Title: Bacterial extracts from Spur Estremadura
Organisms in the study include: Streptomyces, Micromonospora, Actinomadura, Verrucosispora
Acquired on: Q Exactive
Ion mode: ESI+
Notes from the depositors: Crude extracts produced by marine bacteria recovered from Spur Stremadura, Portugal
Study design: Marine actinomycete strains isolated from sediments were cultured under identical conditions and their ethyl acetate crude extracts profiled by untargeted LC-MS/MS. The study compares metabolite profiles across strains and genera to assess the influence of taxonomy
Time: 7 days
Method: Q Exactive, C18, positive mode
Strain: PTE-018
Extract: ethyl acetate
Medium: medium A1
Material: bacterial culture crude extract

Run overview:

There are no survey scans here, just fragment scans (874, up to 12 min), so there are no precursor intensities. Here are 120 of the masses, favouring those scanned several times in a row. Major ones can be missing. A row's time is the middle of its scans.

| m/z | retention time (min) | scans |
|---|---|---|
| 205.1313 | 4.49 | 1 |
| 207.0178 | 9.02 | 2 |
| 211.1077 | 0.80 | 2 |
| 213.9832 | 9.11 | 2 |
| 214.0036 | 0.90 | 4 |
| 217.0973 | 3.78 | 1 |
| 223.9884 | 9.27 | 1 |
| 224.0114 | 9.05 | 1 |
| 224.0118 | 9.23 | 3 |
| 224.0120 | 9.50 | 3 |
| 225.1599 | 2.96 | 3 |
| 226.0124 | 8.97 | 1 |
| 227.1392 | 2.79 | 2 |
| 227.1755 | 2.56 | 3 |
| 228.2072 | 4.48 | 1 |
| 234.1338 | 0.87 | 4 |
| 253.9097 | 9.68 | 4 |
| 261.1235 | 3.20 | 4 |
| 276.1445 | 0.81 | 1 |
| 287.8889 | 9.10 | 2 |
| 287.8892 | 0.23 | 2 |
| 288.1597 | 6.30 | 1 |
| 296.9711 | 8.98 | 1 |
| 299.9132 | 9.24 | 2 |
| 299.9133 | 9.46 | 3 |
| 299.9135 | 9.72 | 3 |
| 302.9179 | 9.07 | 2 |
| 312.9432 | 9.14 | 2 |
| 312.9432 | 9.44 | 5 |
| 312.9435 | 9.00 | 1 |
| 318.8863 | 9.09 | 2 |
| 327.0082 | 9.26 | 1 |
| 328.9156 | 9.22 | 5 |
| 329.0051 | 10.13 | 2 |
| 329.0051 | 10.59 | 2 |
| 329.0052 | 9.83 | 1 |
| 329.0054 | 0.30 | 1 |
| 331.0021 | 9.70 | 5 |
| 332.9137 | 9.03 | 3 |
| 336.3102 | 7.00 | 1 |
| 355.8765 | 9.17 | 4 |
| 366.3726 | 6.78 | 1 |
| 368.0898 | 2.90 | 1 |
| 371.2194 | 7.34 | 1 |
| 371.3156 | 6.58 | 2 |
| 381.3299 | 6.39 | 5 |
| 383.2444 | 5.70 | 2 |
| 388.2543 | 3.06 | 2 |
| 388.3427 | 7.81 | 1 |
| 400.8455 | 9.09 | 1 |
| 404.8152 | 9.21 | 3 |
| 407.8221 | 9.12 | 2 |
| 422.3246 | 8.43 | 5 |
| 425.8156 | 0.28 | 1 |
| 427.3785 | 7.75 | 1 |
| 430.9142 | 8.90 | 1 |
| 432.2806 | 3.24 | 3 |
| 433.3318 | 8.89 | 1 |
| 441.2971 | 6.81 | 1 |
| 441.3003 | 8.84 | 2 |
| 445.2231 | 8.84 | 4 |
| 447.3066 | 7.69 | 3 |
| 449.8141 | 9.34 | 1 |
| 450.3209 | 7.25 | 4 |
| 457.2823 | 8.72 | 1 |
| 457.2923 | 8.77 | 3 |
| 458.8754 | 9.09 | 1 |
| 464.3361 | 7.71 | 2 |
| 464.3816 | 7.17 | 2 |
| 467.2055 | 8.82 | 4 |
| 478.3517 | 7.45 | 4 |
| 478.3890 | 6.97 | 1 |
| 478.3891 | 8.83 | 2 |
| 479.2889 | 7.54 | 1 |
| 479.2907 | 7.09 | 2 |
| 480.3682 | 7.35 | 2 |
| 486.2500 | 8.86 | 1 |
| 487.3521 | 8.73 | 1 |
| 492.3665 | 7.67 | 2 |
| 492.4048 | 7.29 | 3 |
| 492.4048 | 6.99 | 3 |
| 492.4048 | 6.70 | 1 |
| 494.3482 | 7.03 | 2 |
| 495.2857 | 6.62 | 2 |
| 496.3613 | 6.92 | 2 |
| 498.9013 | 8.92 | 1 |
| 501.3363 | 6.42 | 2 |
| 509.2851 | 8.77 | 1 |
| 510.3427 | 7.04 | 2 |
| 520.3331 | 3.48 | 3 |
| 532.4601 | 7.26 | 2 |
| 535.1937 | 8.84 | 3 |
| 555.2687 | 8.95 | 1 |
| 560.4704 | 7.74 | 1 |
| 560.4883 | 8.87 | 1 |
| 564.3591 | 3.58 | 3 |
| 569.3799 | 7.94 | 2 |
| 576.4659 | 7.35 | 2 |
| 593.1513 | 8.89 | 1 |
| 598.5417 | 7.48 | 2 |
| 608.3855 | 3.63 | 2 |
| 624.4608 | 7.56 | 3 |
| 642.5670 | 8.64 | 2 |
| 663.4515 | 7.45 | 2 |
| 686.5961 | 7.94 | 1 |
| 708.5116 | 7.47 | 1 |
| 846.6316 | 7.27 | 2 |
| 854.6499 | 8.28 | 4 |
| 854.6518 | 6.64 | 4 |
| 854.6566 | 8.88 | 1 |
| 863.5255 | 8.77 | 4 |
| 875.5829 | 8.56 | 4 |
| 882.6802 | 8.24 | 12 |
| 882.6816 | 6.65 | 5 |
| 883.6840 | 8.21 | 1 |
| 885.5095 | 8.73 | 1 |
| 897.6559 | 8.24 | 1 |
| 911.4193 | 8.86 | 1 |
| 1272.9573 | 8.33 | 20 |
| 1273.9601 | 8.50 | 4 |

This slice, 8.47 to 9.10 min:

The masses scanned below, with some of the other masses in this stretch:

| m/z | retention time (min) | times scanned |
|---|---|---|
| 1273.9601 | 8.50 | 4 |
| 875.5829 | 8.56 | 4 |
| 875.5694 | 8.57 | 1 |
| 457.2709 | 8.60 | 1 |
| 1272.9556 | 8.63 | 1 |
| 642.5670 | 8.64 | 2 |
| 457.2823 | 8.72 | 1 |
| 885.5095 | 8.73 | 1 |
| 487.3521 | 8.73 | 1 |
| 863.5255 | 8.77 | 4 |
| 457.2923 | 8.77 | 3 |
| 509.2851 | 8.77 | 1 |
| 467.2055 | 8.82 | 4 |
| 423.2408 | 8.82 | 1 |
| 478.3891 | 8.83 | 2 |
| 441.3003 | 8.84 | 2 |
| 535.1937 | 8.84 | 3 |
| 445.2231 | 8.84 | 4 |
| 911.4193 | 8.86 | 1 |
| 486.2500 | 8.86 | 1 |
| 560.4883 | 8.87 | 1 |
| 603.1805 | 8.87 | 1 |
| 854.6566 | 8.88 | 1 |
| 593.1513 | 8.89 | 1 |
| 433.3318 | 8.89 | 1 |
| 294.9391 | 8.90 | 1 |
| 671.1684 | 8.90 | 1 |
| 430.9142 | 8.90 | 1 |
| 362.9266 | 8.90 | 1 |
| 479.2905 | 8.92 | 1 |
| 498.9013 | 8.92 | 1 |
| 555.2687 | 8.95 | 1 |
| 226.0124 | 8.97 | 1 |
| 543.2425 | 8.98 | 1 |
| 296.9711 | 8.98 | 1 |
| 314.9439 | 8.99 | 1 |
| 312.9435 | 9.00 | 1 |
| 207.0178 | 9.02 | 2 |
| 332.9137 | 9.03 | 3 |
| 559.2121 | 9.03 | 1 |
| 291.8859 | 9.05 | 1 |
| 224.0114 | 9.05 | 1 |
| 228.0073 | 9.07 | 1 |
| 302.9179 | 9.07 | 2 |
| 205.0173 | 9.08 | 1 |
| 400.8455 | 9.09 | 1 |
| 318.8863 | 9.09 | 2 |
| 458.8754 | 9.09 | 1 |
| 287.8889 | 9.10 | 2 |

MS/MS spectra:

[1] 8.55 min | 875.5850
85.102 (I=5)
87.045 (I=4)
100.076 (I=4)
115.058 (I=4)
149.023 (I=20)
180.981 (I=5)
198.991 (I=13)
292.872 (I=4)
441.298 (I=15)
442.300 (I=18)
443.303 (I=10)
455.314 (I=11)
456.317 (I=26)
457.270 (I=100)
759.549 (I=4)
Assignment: Low-mass fragments fit 149.023 C8H5O3+, 85.102 C6H13+. Often a marker: 149.023 (phthalate); isomers are possible. No formula scored well. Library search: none.

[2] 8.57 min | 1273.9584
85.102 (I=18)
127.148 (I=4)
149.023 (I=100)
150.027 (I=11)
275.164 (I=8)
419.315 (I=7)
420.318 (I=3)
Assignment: Low-mass fragments fit 149.023 C8H5O3+, 85.102 C6H13+. Often a marker: 149.023 (phthalate); isomers are possible. No formula scored well. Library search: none.

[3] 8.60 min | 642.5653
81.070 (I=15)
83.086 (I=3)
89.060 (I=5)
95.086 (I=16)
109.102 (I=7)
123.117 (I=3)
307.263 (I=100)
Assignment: Low-mass fragments fit 109.102 C8H13+, 95.086 C7H11+, 89.060 C4H9O2+, 81.070 C6H9+. Ranked ion formulas (unconfirmed): C38H76NO6+ 0.47. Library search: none.

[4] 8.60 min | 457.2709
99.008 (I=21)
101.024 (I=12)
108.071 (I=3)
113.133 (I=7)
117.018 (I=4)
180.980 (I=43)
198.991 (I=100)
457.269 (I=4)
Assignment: Low-mass fragments fit 113.133 C8H17+, 101.024 C4H5O3+, 99.008 C4H3O3+. No formula scored well. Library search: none.

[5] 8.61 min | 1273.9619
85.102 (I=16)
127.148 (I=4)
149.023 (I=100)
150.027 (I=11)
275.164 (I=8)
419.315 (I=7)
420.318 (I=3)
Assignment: Low-mass fragments fit 149.023 C8H5O3+, 85.102 C6H13+. Often a marker: 149.023 (phthalate); isomers are possible. No formula scored well. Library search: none.

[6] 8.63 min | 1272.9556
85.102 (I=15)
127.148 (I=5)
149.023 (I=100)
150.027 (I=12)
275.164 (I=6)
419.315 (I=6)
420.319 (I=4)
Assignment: Low-mass fragments fit 149.023 C8H5O3+, 85.102 C6H13+. Often a marker: 149.023 (phthalate); isomers are possible. No formula scored well. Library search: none.

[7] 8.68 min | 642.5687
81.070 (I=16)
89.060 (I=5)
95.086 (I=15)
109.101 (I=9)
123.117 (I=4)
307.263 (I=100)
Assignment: Low-mass fragments fit 109.101 C8H13+, 95.086 C7H11+, 89.060 C4H9O2+, 81.070 C6H9+. No formula scored well. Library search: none.

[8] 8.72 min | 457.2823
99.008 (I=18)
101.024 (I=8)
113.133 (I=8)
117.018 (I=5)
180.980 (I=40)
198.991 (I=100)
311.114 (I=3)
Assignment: Low-mass fragments fit 113.133 C8H17+, 101.024 C4H5O3+, 99.008 C4H3O3+. No formula scored well. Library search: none.

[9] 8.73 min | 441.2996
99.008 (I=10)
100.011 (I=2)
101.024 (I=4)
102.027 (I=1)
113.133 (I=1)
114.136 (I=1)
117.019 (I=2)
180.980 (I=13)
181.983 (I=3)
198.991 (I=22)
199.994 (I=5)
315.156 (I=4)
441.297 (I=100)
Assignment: Best ion formula, uncertain: C26H42NaO4+. This ion alone may not settle the call.

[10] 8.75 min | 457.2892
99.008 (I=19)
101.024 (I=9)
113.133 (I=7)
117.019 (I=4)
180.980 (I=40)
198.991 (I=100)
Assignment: Low-mass fragments fit 113.133 C8H17+, 101.024 C4H5O3+, 99.008 C4H3O3+. No formula scored well. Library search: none.

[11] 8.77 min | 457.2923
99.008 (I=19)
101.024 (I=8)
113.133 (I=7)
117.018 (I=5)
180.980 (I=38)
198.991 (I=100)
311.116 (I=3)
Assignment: Low-mass fragments fit 117.018 C4H5O4+, 113.133 C8H17+, 101.024 C4H5O3+, 99.008 C4H3O3+. No formula scored well. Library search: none.

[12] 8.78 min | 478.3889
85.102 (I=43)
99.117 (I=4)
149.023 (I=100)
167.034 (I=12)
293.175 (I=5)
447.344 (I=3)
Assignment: C29H52NO4+; most likely C29H48O4 as [M+NH4]+. No structure assigned. Confidence 0.75. Likely class: Benzene and substituted derivatives.
Assigned peaks:
- 293.175 C17H25O4+ (loss of C12H27N)
- 167.034 C8H7O4+
- 149.023 C8H5O3+
- 85.102 C6H13+

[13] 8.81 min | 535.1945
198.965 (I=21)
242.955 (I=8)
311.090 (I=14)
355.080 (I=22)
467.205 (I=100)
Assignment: Ranked ion formulas (unconfirmed): C23H36O12P+ 0.60; C25H36KO10+ 0.08. The first would be C23H35O12P as [M+H]+. Assuming C23H36O12P+: fragment formulas: 355.080 C12H20O10P+, 311.090 C11H20O8P+, 242.955 C4H4O10P+, 198.965 C3H4O8P+. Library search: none.

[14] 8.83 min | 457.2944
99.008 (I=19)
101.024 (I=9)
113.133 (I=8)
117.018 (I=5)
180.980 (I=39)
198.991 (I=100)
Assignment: Best ion formula, uncertain: C20H45N2O7S+. This ion alone may not settle the call. Confidence 0.63.
Assigned peaks:
- 198.991 C4H7O7S+
- 180.980 C4H5O6S+
- 117.018 C4H5O4+
- 113.133 C8H17+
- 101.024 C4H5O3+
- 99.008 C4H3O3+

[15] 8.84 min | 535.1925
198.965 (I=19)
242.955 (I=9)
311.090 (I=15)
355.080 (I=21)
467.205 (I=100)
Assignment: Ranked ion formulas (unconfirmed): C21H37NaO12P+ 0.18. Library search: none.

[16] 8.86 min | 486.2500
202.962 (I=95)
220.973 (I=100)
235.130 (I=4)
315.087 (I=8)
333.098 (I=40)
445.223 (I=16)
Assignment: Composition C22H41NNaO7S+; not identified further. This ion alone may not settle the call. Confidence 0.96.
Assigned peaks:
- 445.223 C20H38NaO7S+ (loss of C2H3N)
- 333.098 C12H22NaO7S+ (loss of C10H19N)
- 315.087 C12H20NaO6S+ (loss of C10H21NO)
- 220.973 C4H6NaO7S+
- 202.962 C4H4NaO6S+

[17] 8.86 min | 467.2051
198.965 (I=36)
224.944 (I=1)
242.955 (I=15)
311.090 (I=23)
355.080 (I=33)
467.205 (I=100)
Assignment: Ranked ion formulas (unconfirmed): C20H36O10P+ 0.22. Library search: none.

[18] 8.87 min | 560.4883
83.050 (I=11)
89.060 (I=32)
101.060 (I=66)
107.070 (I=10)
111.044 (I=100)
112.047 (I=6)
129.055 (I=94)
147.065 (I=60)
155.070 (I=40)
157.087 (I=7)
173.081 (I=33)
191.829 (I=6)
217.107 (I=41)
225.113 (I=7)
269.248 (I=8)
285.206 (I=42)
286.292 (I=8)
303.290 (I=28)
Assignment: Best ion formula, uncertain: C32H66NO6+. Confidence 0.51.
Assigned peaks:
- 303.290 C18H39O3+
- 285.206 C16H29O4+
- 269.248 C17H33O2+
- 225.113 C12H17O4+
- 217.107 C10H17O5+
- 173.081 C8H13O4+
- 157.087 C8H13O3+
- 155.070 C8H11O3+
- 147.065 C6H11O4+
- 129.055 C6H9O3+
- 111.044 C6H7O2+
- 107.070 C4H11O3+
- 101.060 C5H9O2+
- 83.050 C5H7O+

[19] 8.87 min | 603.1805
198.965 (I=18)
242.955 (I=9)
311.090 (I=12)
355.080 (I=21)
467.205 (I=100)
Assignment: Ranked ion formulas (unconfirmed): C22H36ClN2O15+ 0.25. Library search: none.

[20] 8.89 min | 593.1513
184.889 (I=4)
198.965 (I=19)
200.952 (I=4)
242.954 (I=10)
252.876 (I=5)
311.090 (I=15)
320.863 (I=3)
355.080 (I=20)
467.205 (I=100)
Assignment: Ranked ion formulas (unconfirmed): C24H31N2NaO12P+ 0.08. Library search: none.

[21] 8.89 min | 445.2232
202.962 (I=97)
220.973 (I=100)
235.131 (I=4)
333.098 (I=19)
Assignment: Likely Docusate, CCCCC(CC)COC(=O)CC(C(=O)OCC(CC)CCCC)S(=O)(=O)O (C20H38O7S, [M+Na]+). Confidence 0.90. Likely class: Fatty Acyls.
Assigned peaks:
- 220.973 C4H6NaO7S+
- 202.962 C4H4NaO6S+
Possible structures for C20H38O7S [M+Na]+ (probability):
- Docusate, CCCCC(CC)COC(=O)CC(C(=O)OCC(CC)CCCC)S(=O)(=O)O: 0.90
- something else: 0.10

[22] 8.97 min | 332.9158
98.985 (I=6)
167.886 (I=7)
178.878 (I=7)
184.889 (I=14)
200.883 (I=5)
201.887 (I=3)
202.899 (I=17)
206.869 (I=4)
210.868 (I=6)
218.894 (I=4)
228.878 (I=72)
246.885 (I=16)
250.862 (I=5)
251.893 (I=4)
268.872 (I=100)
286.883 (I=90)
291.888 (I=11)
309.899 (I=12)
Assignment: Likely inorganic or metal-containing ion. Confidence 0.80.

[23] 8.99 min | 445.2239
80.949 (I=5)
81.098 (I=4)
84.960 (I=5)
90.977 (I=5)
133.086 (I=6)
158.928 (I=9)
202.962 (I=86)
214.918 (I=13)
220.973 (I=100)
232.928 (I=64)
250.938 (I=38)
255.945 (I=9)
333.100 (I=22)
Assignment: Tentatively Docusate, CCCCC(CC)COC(=O)CC(C(=O)OCC(CC)CCCC)S(=O)(=O)O or a related isomer (C20H38O7S, [M+Na]+). Confidence 0.67. Likely class: Fatty Acyls.
Assigned peaks:
- 333.100 C12H22NaO7S+ (loss of C8H16)
- 220.973 C4H6NaO7S+
- 202.962 C4H4NaO6S+
- 133.086 C6H13O3+
Possible structures for C20H38O7S [M+Na]+ (probability):
- Docusate, CCCCC(CC)COC(=O)CC(C(=O)OCC(CC)CCCC)S(=O)(=O)O: 0.38
- CC(C)CCCC(C)OC(=O)CC(C(=O)OC(C)CCCC(C)C)S(=O)(=O)O: 0.04
- 1,4-di(octan-2-yloxy)-1,4-dioxobutane-2-sulfonic acid, CCCCCCC(C)OC(=O)CC(C(=O)OC(C)CCCCCC)S(=O)(=O)O: 0.04
- CCC(C)CCC(C)OC(=O)CC(C(=O)OC(C)CCC(C)CC)S(=O)(=O)O: 0.03
- 1,4-di(octan-3-yloxy)-1,4-dioxobutane-2-sulfonic acid, CCCCCC(CC)OC(=O)CC(C(=O)OC(CC)CCCCC)S(=O)(=O)O: 0.03
- something else: 0.48

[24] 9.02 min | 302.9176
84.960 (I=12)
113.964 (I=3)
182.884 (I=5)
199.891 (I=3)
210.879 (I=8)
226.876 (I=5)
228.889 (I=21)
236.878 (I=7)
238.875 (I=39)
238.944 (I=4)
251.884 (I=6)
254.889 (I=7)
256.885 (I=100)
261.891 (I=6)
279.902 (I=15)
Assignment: Likely inorganic or metal-containing ion. Confidence 0.80.

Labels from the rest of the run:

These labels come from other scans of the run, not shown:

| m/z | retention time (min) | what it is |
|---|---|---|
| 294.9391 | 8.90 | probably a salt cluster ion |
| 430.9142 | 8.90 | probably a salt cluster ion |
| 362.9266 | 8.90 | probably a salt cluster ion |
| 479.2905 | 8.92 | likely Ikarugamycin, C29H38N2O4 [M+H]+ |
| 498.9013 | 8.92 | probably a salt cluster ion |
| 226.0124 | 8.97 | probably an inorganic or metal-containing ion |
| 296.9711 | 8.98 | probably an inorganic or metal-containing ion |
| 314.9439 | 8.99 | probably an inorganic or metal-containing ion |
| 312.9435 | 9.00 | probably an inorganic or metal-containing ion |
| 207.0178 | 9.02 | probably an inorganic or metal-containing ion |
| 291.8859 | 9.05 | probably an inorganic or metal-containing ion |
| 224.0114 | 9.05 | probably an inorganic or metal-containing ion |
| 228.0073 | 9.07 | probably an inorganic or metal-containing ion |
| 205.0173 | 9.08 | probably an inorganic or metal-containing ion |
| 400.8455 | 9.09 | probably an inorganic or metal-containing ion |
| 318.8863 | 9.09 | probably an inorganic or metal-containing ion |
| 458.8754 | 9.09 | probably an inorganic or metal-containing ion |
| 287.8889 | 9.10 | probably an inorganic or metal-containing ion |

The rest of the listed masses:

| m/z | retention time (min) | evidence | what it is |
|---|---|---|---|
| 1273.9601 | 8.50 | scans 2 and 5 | unlabelled |
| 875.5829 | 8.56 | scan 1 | unlabelled |
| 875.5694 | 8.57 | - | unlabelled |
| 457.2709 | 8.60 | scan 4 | unlabelled |
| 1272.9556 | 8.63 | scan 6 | unlabelled |
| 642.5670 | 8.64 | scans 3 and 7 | unlabelled |
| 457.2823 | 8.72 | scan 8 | unlabelled |
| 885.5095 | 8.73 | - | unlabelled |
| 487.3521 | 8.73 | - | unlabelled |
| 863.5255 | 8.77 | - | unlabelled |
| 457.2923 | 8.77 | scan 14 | tentatively C20H45N2O7S+ |
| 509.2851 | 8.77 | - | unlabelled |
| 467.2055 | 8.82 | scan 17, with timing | probably [M+2Na-H]+ of the molecule that gives 445.2231 (likely Docusate), usually a lab contaminant |
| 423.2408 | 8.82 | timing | probably [M+H]+ of the molecule that gives 445.2231 (likely Docusate), usually a lab contaminant |
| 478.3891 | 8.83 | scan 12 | probably C29H48O4 [M+NH4]+ |
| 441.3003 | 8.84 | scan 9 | tentatively C26H42NaO4+ |
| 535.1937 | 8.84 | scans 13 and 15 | unlabelled |
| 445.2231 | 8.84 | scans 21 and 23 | likely Docusate, C20H38O7S [M+Na]+, usually a lab contaminant |
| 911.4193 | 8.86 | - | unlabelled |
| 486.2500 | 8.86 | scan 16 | probably C22H41NNaO7S+ |
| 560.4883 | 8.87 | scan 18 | tentatively C32H66NO6+ |
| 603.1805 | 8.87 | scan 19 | unlabelled |
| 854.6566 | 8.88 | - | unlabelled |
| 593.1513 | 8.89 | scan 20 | unlabelled |
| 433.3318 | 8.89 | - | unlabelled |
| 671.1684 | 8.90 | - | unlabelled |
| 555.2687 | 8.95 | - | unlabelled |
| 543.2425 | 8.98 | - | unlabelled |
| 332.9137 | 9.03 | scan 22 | probably an inorganic or metal-containing ion |
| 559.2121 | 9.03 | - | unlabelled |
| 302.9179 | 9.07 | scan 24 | probably an inorganic or metal-containing ion |

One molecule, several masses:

- At 8.84 min, 3 masses probably come from one molecule, likely Docusate (C20H38O7S), usually a lab contaminant: 445.2231 [M+Na]+, 423.2408 [M+H]+ and 467.2055 [M+2Na-H]+.